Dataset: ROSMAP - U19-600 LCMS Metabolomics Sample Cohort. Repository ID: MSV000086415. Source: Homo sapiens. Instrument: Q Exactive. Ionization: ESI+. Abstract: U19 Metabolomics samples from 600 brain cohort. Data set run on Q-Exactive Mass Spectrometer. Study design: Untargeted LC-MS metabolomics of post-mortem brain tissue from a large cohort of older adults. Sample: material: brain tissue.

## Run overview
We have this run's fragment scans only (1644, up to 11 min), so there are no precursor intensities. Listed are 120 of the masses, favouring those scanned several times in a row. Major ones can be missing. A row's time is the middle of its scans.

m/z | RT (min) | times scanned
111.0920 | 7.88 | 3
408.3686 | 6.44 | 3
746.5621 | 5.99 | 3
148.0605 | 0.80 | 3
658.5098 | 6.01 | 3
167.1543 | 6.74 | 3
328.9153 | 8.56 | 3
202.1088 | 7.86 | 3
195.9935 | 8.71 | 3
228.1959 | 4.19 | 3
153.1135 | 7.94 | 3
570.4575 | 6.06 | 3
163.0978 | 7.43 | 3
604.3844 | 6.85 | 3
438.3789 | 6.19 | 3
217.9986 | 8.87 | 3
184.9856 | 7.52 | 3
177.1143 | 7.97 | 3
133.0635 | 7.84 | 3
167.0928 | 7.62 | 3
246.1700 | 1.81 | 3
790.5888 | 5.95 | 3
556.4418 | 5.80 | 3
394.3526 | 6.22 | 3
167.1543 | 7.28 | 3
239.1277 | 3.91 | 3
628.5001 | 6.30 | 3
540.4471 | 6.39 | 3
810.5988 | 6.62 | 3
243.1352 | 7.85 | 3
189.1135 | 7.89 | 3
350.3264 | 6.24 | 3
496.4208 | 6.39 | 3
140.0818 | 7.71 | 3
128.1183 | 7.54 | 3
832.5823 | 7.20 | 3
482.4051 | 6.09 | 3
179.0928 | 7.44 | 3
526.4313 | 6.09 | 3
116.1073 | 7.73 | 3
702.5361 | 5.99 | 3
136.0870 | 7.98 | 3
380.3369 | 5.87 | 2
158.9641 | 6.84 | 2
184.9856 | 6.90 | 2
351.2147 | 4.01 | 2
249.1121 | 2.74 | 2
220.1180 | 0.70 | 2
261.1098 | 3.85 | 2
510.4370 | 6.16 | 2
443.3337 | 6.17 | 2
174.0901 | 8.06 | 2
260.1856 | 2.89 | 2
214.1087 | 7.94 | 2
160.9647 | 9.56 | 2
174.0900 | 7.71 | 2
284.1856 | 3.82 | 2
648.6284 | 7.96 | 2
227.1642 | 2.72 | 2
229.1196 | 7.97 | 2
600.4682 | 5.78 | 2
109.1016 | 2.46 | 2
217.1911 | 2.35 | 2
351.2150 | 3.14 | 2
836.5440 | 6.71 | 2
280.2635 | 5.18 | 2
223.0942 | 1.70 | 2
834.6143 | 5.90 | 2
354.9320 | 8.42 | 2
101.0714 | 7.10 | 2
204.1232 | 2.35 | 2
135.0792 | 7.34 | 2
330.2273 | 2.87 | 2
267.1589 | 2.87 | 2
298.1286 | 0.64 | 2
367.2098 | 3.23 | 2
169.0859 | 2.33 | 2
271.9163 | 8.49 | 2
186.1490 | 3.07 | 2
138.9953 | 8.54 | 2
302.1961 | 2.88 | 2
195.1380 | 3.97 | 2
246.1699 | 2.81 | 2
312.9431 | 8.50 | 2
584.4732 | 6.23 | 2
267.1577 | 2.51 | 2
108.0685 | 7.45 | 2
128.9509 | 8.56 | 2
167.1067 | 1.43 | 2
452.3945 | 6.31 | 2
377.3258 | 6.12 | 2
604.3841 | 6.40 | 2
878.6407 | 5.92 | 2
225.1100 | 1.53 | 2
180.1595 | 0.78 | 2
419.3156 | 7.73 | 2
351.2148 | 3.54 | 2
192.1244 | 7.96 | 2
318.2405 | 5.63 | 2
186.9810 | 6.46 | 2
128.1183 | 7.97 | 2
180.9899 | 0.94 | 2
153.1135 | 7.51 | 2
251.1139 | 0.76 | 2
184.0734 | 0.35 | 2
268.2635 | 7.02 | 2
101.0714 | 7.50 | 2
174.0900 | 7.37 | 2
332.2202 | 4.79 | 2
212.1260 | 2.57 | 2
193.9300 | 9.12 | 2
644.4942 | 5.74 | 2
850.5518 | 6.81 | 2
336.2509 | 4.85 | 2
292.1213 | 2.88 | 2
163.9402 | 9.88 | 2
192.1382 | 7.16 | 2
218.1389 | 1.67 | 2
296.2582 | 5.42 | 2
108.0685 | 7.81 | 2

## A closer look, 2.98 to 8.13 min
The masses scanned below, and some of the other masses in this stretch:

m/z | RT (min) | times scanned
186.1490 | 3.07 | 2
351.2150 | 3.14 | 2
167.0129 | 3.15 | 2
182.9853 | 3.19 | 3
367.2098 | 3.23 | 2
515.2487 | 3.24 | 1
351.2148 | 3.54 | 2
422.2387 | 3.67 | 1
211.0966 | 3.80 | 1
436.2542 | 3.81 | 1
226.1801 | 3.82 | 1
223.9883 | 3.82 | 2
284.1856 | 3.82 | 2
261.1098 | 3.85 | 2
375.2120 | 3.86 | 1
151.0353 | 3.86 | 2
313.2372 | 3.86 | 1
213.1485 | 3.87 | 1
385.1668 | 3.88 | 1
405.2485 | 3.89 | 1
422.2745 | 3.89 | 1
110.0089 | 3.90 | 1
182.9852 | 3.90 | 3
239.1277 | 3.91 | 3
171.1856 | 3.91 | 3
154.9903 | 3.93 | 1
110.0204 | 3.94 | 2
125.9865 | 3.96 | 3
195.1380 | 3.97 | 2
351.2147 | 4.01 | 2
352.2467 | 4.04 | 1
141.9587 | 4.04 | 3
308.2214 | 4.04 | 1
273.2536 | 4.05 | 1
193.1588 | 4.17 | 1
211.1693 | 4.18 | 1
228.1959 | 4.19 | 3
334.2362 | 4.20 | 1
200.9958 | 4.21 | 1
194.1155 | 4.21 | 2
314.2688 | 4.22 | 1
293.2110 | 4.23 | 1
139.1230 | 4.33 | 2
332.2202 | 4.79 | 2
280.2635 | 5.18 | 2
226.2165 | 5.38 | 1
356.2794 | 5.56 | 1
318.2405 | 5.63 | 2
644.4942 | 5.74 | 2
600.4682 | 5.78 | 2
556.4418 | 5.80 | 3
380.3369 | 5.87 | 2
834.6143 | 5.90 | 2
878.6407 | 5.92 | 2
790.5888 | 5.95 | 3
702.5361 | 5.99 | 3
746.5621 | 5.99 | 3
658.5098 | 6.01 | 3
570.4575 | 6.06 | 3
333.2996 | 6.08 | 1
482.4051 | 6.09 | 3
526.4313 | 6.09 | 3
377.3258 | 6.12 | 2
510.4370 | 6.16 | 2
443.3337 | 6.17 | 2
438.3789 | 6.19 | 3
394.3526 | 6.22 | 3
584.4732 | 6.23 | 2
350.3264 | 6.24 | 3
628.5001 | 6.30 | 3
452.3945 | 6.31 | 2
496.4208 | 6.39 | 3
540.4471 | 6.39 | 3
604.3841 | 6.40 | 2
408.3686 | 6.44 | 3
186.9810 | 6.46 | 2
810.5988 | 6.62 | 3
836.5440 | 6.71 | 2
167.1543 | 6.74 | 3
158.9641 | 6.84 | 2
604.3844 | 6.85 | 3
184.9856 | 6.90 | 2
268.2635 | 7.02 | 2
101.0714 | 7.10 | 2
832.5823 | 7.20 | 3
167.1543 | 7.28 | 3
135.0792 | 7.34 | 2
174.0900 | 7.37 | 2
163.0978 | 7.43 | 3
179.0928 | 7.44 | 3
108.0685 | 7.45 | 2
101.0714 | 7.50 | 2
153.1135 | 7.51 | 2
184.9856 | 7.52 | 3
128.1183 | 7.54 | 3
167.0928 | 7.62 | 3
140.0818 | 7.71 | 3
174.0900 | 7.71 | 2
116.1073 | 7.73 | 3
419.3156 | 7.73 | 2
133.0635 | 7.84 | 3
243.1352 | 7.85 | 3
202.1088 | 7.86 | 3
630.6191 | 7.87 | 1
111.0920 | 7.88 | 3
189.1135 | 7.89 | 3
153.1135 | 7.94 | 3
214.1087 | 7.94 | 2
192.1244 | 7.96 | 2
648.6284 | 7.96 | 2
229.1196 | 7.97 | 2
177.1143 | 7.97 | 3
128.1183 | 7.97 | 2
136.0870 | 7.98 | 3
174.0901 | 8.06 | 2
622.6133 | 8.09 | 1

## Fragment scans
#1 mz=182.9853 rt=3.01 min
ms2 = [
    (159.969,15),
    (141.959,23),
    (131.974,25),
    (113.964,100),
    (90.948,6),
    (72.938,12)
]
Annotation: Likely inorganic or metal-containing ion.

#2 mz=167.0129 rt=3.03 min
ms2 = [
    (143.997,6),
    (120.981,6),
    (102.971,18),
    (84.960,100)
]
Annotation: Likely inorganic or metal-containing ion.

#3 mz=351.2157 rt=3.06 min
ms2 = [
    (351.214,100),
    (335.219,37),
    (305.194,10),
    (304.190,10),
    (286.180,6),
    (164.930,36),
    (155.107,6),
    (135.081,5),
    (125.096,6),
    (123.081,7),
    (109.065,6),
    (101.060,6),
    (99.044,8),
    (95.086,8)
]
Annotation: Fragments with one fitting formula: 135.081 C9H11O+, 125.096 C8H13O+, 123.081 C8H11O+, 109.065 C7H9O+, 101.060 C5H9O2+, 99.044 C5H7O2+, 95.086 C7H11+.

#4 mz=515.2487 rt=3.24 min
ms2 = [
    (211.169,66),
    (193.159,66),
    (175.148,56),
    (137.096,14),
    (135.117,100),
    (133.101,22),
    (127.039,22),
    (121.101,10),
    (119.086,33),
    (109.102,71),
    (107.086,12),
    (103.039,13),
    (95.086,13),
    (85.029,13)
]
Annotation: The ion is C25H39O11+.
Peak assignments:
m/z 211.169 C13H23O2+
m/z 193.159 C13H21O+
m/z 175.148 C13H19+
m/z 137.096 C9H13O+
m/z 135.117 C10H15+
m/z 133.101 C10H13+
m/z 127.039 C6H7O3+
m/z 121.101 C9H13+
m/z 119.086 C9H11+
m/z 109.102 C8H13+
m/z 107.086 C8H11+
m/z 103.039 C4H7O3+
m/z 95.086 C7H11+
m/z 85.029 C4H5O2+

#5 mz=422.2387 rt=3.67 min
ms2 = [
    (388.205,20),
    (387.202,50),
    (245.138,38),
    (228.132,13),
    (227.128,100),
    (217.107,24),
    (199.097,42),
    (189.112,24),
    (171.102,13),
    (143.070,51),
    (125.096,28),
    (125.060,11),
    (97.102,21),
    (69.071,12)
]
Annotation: Best ion formula, uncertain: C19H36NO9+.
Peak assignments:
m/z 387.202 C19H31O8+ (loss of H2O + NH3)
m/z 245.138 C12H21O5+
m/z 227.128 C12H19O4+
m/z 217.107 C10H17O5+
m/z 199.097 C10H15O4+
m/z 189.112 C9H17O4+
m/z 171.102 C9H15O3+
m/z 143.070 C7H11O3+
m/z 125.096 C8H13O+
m/z 125.060 C7H9O2+
m/z 97.102 C7H13+
m/z 69.071 C5H9+

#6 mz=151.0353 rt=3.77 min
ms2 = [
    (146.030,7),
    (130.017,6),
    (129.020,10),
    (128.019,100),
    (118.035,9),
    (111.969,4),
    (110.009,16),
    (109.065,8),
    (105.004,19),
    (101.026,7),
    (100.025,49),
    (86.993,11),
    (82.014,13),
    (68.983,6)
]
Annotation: Reads as magnesium adduct ion (MgC5H7N2O2+).

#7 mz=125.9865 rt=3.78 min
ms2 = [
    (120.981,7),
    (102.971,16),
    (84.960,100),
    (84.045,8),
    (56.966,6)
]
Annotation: Reads as calcium adduct ion (CaC3H4NO2+).

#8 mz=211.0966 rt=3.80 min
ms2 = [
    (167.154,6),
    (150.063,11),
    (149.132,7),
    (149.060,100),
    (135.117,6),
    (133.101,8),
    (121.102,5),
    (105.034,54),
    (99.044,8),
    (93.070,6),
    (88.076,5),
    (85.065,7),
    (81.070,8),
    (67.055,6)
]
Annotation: Tentatively 2-(2-Hydroxyethoxy)ethyl benzoate, O=C(OCCOCCO)c1ccccc1 (C11H14O4, [M+H]+). Likely class: Benzene and substituted derivatives.
Chance of each structure for C11H14O4 [M+H]+:
2-(2-Hydroxyethoxy)ethyl benzoate, O=C(OCCOCCO)c1ccccc1: 0.65
other: 0.35
Peak assignments:
m/z 149.060 C9H9O2+ (loss of C2H6O2)
m/z 133.101 C10H13+ (loss of CH2O4)
m/z 121.102 C9H13+ (loss of C2H2O4)
m/z 105.034 C7H5O+
m/z 99.044 C5H7O2+
m/z 93.070 C7H9+
m/z 85.065 C5H9O+
m/z 81.070 C6H9+
m/z 67.055 C5H7+

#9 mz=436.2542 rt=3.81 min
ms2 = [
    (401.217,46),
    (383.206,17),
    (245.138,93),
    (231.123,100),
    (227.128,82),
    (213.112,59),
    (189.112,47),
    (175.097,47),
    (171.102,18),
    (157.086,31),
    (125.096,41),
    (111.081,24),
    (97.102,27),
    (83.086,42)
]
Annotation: Best ion formula, uncertain: C20H38NO9+.
Peak assignments:
m/z 401.217 C20H33O8+ (loss of H2O + NH3)
m/z 245.138 C12H21O5+
m/z 231.123 C11H19O5+
m/z 227.128 C12H19O4+
m/z 213.112 C11H17O4+
m/z 189.112 C9H17O4+
m/z 175.097 C8H15O4+
m/z 171.102 C9H15O3+
m/z 157.086 C8H13O3+
m/z 125.096 C8H13O+
m/z 111.081 C7H11O+
m/z 97.102 C7H13+
m/z 83.086 C6H11+

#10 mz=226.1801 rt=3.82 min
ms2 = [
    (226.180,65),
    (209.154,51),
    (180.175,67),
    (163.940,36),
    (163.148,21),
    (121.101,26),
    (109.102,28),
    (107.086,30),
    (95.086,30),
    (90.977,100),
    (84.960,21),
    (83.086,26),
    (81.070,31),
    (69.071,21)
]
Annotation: The ion is C13H24NO2+.
Peak assignments:
m/z 226.180 C13H24NO2+ (precursor)
m/z 209.154 C13H21O2+ (loss of NH3)
m/z 180.175 C12H22N+ (loss of CH2O2)
m/z 163.148 C12H19+ (loss of CH5NO2)
m/z 121.101 C9H13+
m/z 109.102 C8H13+
m/z 107.086 C8H11+
m/z 95.086 C7H11+
m/z 83.086 C6H11+
m/z 81.070 C6H9+
m/z 69.071 C5H9+

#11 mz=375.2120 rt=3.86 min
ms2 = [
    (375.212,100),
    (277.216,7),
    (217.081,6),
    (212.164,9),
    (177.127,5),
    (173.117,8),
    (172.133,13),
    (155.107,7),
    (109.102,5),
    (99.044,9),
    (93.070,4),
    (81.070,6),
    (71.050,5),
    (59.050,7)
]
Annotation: Neutral losses: C8H13NO5 to 172.133. Fragments with one fitting formula: 173.117 C9H17O3+, 155.107 C9H15O2+, 109.102 C8H13+, 99.044 C5H7O2+, 93.070 C7H9+, 81.070 C6H9+.

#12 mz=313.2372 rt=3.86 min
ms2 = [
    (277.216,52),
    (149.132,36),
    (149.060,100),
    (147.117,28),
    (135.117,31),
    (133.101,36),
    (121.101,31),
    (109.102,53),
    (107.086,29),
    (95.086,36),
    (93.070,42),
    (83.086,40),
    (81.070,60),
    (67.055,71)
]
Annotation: C18H33O4+; most likely C18H32O4 as [M+H]+. No structure assigned.
Peak assignments:
m/z 277.216 C18H29O2+ (loss of 2 H2O)
m/z 149.132 C11H17+
m/z 149.060 C9H9O2+
m/z 147.117 C11H15+
m/z 135.117 C10H15+
m/z 133.101 C10H13+
m/z 121.101 C9H13+
m/z 109.102 C8H13+
m/z 107.086 C8H11+
m/z 95.086 C7H11+
m/z 93.070 C7H9+
m/z 83.086 C6H11+
m/z 81.070 C6H9+
m/z 67.055 C5H7+

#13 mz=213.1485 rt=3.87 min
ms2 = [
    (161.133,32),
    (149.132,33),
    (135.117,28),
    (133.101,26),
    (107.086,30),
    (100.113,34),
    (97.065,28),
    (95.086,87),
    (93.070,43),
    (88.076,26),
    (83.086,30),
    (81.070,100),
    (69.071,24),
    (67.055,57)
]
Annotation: C12H21O3+; most likely C12H20O3 as [M+H]+. No structure assigned.
Peak assignments:
m/z 149.132 C11H17+ (loss of CH2O2 + H2O)
m/z 135.117 C10H15+ (loss of C2H6O3)
m/z 133.101 C10H13+
m/z 107.086 C8H11+
m/z 97.065 C6H9O+
m/z 95.086 C7H11+
m/z 93.070 C7H9+
m/z 83.086 C6H11+
m/z 81.070 C6H9+
m/z 69.071 C5H9+
m/z 67.055 C5H7+

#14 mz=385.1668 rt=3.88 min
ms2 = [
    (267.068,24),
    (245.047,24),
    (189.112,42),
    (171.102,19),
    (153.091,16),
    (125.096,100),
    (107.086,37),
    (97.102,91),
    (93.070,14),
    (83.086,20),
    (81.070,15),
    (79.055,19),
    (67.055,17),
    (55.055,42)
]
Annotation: Fragments with one fitting formula: 125.096 C8H13O+, 107.086 C8H11+, 97.102 C7H13+, 93.070 C7H9+, 83.086 C6H11+, 81.070 C6H9+, 79.055 C6H7+.

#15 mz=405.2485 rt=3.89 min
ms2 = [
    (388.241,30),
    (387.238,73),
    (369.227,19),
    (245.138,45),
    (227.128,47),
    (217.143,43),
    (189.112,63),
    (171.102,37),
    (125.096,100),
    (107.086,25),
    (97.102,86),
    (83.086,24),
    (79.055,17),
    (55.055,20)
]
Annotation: Best ion formula, uncertain: C20H37O8+.
Peak assignments:
m/z 387.238 C20H35O7+ (loss of H2O)
m/z 369.227 C20H33O6+ (loss of 2 H2O)
m/z 245.138 C12H21O5+
m/z 227.128 C12H19O4+
m/z 217.143 C11H21O4+
m/z 189.112 C9H17O4+
m/z 171.102 C9H15O3+
m/z 125.096 C8H13O+
m/z 107.086 C8H11+
m/z 97.102 C7H13+
m/z 83.086 C6H11+
m/z 79.055 C6H7+
m/z 55.055 C4H7+

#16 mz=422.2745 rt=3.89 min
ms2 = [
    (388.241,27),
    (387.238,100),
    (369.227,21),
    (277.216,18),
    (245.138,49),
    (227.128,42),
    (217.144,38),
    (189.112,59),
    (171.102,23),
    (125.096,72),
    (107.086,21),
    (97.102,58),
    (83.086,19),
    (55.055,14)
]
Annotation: The ion is C20H40NO8+. Likely class: Fatty Acyls.
Peak assignments:
m/z 277.216 C18H29O2+
m/z 245.138 C12H21O5+
m/z 227.128 C12H19O4+
m/z 217.144 C11H21O4+
m/z 189.112 C9H17O4+
m/z 171.102 C9H15O3+
m/z 125.096 C8H13O+
m/z 107.086 C8H11+
m/z 97.102 C7H13+
m/z 83.086 C6H11+
m/z 55.055 C4H7+

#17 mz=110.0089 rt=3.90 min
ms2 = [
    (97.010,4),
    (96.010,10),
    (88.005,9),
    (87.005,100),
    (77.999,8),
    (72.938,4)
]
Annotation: Reads as magnesium adduct ion (MgC3H4NO2+).

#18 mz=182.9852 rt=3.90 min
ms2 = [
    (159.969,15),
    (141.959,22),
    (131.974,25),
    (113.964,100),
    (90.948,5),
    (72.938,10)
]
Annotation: Likely inorganic or metal-containing ion.

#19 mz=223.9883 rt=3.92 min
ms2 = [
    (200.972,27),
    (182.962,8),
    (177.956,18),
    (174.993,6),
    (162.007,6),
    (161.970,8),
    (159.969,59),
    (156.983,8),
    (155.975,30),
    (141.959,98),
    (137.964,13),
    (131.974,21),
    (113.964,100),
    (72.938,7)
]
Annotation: Likely inorganic or metal-containing ion.

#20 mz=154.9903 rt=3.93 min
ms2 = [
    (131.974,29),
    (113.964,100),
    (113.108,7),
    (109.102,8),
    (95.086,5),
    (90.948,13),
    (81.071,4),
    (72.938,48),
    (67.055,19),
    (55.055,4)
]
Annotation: Reads as iron adduct ion (FeC4H7N2O+).

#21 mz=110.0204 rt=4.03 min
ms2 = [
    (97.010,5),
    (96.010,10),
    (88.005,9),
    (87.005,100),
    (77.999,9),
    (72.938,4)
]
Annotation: Likely inorganic or metal-containing ion. This scan alone may not settle the call.

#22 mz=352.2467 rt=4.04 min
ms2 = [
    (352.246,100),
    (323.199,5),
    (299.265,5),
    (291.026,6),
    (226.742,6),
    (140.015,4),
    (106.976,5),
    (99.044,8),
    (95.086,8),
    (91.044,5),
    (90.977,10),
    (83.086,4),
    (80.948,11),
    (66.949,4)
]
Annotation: Best ion formula, uncertain: C18H35NNaO4+. This ion alone may not settle the call.

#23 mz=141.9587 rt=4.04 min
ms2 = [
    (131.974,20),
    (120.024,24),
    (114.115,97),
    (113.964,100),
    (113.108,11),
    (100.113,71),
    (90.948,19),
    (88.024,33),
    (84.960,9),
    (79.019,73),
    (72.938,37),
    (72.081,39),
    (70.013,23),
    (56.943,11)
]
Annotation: Reads as iron adduct ion (FeC3H4NO2+). This scan alone may not settle the call.

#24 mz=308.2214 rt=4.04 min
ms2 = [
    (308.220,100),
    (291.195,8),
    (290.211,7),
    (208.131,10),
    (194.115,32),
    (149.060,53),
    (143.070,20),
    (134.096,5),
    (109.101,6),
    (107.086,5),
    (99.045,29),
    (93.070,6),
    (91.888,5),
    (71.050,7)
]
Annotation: Neutral losses: NH3 to 291.195, H2O to 290.211. Fragments with one fitting formula: 134.096 C9H12N+, 109.101 C8H13+, 107.086 C8H11+, 99.045 C5H7O2+, 93.070 C7H9+.

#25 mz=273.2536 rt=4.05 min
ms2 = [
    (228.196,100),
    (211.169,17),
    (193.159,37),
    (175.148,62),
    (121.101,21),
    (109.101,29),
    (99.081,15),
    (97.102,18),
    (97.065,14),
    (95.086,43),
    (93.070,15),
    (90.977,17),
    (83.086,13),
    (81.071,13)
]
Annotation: Best ion formula, uncertain: C15H33N2O2+. The call may need more than this one scan.
Peak assignments:
m/z 228.196 C13H26NO2+ (loss of C2H7N)
m/z 121.101 C9H13+
m/z 109.101 C8H13+
m/z 99.081 C6H11O+
m/z 97.102 C7H13+
m/z 97.065 C6H9O+
m/z 95.086 C7H11+
m/z 93.070 C7H9+
m/z 83.086 C6H11+
m/z 81.071 C6H9+

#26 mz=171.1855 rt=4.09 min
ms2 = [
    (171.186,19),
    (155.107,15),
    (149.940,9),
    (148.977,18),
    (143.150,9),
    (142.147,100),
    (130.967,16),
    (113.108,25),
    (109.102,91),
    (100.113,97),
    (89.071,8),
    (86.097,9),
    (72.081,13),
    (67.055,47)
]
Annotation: C10H23N2+; most likely C10H22N2 as [M+H]+. No structure assigned.
Peak assignments:
m/z 171.186 C10H23N2+ (precursor)
m/z 113.108 C6H13N2+ (loss of C4H10)
m/z 100.113 C6H14N+ (loss of C4H9N)
m/z 86.097 C5H12N+ (loss of C5H11N)
m/z 72.081 C4H10N+ (loss of C6H13N)
m/z 67.055 C5H7+

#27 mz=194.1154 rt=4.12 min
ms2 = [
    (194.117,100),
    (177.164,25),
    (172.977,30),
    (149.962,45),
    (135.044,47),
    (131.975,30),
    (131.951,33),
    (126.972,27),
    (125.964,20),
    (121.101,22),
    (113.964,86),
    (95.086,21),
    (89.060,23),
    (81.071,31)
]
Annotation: Likely inorganic or metal-containing ion. This scan alone may not settle the call.

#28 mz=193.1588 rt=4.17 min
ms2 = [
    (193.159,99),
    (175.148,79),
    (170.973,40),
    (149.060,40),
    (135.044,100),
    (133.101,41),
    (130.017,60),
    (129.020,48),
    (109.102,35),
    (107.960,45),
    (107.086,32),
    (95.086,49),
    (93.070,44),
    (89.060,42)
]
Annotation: The ion is C13H21O+. May be an in-source fragment.

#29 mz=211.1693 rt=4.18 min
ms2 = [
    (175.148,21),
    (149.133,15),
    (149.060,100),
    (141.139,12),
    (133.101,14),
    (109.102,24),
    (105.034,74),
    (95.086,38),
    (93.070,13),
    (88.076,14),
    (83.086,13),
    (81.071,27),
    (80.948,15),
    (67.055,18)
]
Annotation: C13H23O2+; most likely C13H22O2 as [M+H]+. No structure assigned.
Peak assignments:
m/z 175.148 C13H19+ (loss of 2 H2O)
m/z 149.133 C11H17+ (loss of C2H6O2)
m/z 133.101 C10H13+
m/z 109.102 C8H13+
m/z 95.086 C7H11+
m/z 93.070 C7H9+
m/z 83.086 C6H11+
m/z 81.071 C6H9+
m/z 67.055 C5H7+

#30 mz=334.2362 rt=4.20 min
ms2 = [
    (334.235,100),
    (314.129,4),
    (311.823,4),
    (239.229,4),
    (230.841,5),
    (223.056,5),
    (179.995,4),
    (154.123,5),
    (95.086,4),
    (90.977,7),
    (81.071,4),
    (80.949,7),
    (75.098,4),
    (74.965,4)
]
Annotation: Best ion formula, uncertain: C18H33NNaO3+. This scan alone may not settle the call.

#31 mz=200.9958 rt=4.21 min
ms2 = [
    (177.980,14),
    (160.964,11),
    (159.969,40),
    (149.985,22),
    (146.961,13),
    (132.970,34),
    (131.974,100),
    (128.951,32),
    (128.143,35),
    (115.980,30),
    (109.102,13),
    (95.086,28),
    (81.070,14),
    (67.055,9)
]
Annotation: Likely inorganic or metal-containing ion.

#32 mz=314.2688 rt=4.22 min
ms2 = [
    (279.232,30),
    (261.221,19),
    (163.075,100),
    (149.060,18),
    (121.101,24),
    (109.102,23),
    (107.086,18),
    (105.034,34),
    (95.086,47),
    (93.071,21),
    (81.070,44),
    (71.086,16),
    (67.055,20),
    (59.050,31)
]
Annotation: The ion is C18H36NO3+.
Peak assignments:
m/z 279.232 C18H31O2+ (loss of H2O + NH3)
m/z 261.221 C18H29O+ (loss of 2 H2O + NH3)
m/z 121.101 C9H13+
m/z 109.102 C8H13+
m/z 107.086 C8H11+
m/z 105.034 C7H5O+
m/z 95.086 C7H11+
m/z 93.071 C7H9+
m/z 81.070 C6H9+
m/z 71.086 C5H11+
m/z 67.055 C5H7+
m/z 59.050 C3H7O+

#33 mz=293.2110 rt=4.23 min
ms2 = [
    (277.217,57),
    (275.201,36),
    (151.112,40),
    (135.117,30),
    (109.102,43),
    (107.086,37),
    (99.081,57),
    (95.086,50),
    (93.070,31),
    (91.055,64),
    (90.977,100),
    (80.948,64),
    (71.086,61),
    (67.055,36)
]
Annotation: The ion is C18H29O3+.
Peak assignments:
m/z 275.201 C18H27O2+ (loss of H2O)
m/z 151.112 C10H15O+
m/z 135.117 C10H15+
m/z 109.102 C8H13+
m/z 107.086 C8H11+
m/z 99.081 C6H11O+
m/z 95.086 C7H11+
m/z 93.070 C7H9+
m/z 91.055 C7H7+
m/z 71.086 C5H11+
m/z 67.055 C5H7+

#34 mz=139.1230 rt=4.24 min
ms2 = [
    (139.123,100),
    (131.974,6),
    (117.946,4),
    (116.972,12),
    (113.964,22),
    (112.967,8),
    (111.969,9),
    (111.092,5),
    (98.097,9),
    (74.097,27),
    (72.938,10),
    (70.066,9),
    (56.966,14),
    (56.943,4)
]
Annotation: Best ion formula, uncertain: C8H15N2+. The call may need more than this one scan.

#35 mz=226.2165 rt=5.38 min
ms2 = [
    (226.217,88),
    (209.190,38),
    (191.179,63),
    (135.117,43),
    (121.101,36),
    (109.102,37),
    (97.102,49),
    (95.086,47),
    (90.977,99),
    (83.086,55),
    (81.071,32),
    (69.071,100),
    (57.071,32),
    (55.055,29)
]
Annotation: The ion is C14H28NO+. Likely class: Fatty Acyls.
Peak assignments:
m/z 226.217 C14H28NO+ (precursor)
m/z 209.190 C14H25O+ (loss of NH3)
m/z 191.179 C14H23+ (loss of H2O + NH3)
m/z 121.101 C9H13+
m/z 109.102 C8H13+
m/z 97.102 C7H13+
m/z 95.086 C7H11+
m/z 83.086 C6H11+
m/z 81.071 C6H9+
m/z 69.071 C5H9+
m/z 57.071 C4H9+
m/z 55.055 C4H7+

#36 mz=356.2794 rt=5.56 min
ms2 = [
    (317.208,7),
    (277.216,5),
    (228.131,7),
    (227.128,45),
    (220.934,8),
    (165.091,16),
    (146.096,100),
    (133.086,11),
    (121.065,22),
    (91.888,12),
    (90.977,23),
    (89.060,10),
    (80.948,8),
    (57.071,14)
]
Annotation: The ion is C20H38NO4+.
Peak assignments:
m/z 227.128 C12H19O4+
m/z 165.091 C10H13O2+
m/z 146.096 C10H12N+
m/z 121.065 C8H9O+
m/z 57.071 C4H9+

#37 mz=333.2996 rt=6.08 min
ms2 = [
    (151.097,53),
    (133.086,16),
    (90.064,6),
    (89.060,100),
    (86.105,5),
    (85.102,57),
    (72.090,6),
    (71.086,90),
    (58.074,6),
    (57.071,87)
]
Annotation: The ion is C19H41O4+. Likely class: Organooxygen compounds.
Peak assignments:
m/z 151.097 C6H15O4+
m/z 85.102 C6H13+
m/z 71.086 C5H11+
m/z 57.071 C4H9+

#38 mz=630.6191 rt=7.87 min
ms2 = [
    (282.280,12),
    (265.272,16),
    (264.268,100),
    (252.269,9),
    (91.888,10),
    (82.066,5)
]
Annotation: Lipid: Cer 18:1;O2/24:1 (C42H81NO3, [M+H-H2O]+).
Peak assignments:
m/z 282.280 C18H36NO+
m/z 264.268 C18H34N+
m/z 252.269 C17H34N+
m/z 82.066 C5H8N+

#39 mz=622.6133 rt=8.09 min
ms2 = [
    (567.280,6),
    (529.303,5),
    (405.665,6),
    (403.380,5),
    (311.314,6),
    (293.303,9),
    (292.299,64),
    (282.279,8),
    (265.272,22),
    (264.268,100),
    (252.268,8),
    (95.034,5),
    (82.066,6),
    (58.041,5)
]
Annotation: [M+H]+ of Cer 40:1;O2, C40H79NO3 (rule-based lipid annotation).
Peak assignments:
m/z 264.268 C18H34N+
m/z 252.268 C17H34N+
m/z 82.066 C5H8N+

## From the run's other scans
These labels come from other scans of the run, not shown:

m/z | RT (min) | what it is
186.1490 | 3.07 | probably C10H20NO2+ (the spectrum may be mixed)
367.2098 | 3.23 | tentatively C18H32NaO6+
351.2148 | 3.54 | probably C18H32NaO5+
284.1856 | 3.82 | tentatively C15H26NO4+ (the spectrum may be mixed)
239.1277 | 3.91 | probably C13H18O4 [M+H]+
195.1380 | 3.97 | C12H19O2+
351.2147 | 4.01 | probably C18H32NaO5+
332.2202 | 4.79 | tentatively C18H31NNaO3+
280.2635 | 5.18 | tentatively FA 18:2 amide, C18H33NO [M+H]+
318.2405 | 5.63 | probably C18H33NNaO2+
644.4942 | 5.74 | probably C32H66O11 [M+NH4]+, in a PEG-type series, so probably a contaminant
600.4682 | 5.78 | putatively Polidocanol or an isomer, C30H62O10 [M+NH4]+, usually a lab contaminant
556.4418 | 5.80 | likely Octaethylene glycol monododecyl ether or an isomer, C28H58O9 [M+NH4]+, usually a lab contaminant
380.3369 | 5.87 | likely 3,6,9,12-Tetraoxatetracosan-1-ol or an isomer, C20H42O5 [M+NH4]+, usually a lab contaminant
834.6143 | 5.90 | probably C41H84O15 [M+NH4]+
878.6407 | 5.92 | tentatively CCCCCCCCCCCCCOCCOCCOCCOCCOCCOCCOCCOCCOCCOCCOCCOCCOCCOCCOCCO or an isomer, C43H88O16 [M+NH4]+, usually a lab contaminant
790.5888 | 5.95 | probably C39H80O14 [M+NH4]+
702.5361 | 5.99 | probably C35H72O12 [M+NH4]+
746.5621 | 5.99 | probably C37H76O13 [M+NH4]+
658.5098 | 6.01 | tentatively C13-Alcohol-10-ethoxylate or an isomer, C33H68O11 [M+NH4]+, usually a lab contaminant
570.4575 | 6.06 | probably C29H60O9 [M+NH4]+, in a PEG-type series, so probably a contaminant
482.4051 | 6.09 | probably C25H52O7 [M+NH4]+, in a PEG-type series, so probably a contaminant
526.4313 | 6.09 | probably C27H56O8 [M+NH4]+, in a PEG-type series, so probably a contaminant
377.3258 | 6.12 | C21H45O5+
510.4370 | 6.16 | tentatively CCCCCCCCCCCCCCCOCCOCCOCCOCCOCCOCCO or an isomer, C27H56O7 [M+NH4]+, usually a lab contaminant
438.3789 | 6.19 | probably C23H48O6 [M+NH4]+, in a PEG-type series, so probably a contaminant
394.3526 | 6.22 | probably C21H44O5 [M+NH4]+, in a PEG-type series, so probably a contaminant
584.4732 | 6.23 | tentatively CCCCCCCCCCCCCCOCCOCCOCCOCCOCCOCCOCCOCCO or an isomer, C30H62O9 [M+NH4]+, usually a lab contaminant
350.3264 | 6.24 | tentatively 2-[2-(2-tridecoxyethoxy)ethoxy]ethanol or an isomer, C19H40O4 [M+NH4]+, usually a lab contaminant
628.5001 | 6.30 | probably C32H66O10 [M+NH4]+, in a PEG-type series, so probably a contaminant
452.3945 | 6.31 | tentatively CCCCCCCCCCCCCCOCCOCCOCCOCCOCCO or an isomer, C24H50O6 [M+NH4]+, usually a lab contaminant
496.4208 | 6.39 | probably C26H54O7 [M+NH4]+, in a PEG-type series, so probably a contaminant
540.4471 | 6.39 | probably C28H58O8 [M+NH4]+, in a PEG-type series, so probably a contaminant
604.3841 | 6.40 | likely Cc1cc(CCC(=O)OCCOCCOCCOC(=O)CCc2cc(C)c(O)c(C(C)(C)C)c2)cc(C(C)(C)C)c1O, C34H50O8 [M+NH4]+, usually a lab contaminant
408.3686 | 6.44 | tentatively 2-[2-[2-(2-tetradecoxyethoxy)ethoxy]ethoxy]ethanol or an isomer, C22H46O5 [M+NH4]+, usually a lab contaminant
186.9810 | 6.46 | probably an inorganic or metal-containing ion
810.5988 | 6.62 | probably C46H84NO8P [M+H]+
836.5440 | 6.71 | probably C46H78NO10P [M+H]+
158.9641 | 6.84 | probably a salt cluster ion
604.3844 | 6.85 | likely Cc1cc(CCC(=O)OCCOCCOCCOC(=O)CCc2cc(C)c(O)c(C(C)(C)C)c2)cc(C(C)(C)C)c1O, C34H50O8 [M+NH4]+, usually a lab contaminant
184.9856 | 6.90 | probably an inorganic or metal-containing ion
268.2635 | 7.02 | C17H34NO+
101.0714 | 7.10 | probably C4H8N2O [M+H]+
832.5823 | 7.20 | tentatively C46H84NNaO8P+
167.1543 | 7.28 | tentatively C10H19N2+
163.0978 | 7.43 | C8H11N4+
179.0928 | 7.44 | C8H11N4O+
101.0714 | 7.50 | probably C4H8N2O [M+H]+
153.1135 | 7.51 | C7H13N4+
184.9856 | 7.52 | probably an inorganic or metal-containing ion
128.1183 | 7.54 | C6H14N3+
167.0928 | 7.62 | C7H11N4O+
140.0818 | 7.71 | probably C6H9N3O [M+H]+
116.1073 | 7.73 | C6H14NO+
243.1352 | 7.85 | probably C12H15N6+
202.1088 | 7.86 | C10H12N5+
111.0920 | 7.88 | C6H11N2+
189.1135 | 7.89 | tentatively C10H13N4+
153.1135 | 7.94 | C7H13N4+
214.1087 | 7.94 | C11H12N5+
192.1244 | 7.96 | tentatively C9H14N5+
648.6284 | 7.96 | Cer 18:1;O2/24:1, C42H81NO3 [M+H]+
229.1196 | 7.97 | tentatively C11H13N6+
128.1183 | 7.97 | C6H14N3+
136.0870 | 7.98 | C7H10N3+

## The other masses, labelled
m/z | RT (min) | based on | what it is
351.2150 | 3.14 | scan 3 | unknown
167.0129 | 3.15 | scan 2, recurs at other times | probably an inorganic or metal-containing ion (perhaps background, or a peak's tail)
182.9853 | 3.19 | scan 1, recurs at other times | probably an inorganic or metal-containing ion (perhaps background, or a peak's tail)
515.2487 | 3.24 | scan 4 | C25H39O11+
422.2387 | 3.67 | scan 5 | tentatively C19H36NO9+
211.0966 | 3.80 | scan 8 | tentatively 2-(2-Hydroxyethoxy)ethyl benzoate, C11H14O4 [M+H]+, usually a lab contaminant
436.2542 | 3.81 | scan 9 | tentatively C20H38NO9+
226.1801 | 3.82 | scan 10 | C13H24NO2+
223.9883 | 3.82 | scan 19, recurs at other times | probably an inorganic or metal-containing ion (perhaps background, or a peak's tail)
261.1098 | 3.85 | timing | probably [M+Na]+ of the molecule that gives 239.1277 (C13H18O4)
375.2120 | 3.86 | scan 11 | unknown
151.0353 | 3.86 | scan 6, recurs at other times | probably a magnesium adduct ion (perhaps background, or a peak's tail)
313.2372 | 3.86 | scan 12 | probably C18H32O4 [M+H]+
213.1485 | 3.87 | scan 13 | probably C12H20O3 [M+H]+
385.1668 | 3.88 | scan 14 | unknown
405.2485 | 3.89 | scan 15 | tentatively C20H37O8+
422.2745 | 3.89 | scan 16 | C20H40NO8+
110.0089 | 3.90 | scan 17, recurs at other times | probably a magnesium adduct ion (perhaps background, or a peak's tail)
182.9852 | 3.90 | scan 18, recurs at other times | probably an inorganic or metal-containing ion (perhaps background, or a peak's tail)
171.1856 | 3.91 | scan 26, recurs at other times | probably C10H22N2 [M+H]+ (perhaps background, or a peak's tail)
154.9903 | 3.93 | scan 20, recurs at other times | probably an iron adduct ion (perhaps background, or a peak's tail)
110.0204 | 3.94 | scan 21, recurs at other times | probably an inorganic or metal-containing ion (perhaps background, or a peak's tail)
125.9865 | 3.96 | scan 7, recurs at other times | probably a calcium adduct ion (perhaps background, or a peak's tail)
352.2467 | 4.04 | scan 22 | tentatively C18H35NNaO4+
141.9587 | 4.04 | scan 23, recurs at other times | probably an iron adduct ion (perhaps background, or a peak's tail)
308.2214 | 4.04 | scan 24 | unknown
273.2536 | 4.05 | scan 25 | tentatively C15H33N2O2+
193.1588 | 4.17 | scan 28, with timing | probably [M+H-H2O]+ of the molecule that gives 211.1693 (C13H22O2)
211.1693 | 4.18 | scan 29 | probably C13H22O2 [M+H]+
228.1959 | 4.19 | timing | probably [M+NH4]+ of the molecule that gives 211.1693 (C13H22O2)
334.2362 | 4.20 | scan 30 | tentatively C18H33NNaO3+
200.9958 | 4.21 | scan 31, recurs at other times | probably an inorganic or metal-containing ion (perhaps background, or a peak's tail)
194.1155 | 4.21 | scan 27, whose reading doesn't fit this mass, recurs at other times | unknown (perhaps background, or a peak's tail)
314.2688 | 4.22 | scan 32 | C18H36NO3+
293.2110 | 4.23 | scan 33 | C18H29O3+
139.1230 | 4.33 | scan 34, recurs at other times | tentatively C8H15N2+ (perhaps background, or a peak's tail)
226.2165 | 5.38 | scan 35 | C14H28NO+
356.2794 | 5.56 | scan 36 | C20H38NO4+
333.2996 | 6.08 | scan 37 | C19H41O4+
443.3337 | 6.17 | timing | probably [M+Na]+ of the molecule that gives 438.3789 (C23H48O6), in a PEG-type series, so probably a contaminant
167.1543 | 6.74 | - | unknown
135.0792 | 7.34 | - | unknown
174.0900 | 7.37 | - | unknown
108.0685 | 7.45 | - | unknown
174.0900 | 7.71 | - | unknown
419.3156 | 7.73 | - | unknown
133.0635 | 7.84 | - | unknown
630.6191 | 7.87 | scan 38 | Cer 18:1;O2/24:1, C42H81NO3 [M+H-H2O]+
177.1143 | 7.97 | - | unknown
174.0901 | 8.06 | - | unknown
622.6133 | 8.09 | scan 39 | Cer 40:1;O2, C40H79NO3 [M+H]+

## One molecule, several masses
- At 3.91 min, 2 masses probably come from one molecule, C13H18O4: 239.1277 [M+H]+ and 261.1098 [M+Na]+.
- At 4.18 min, 3 masses probably come from one molecule, C13H22O2: 211.1693 [M+H]+, 228.1959 [M+NH4]+ and 193.1588 [M+H-H2O]+.
- At 6.19 min, 2 masses probably come from one molecule, C23H48O6, in a PEG-type series, so probably a contaminant: 438.3789 [M+NH4]+ and 443.3337 [M+Na]+.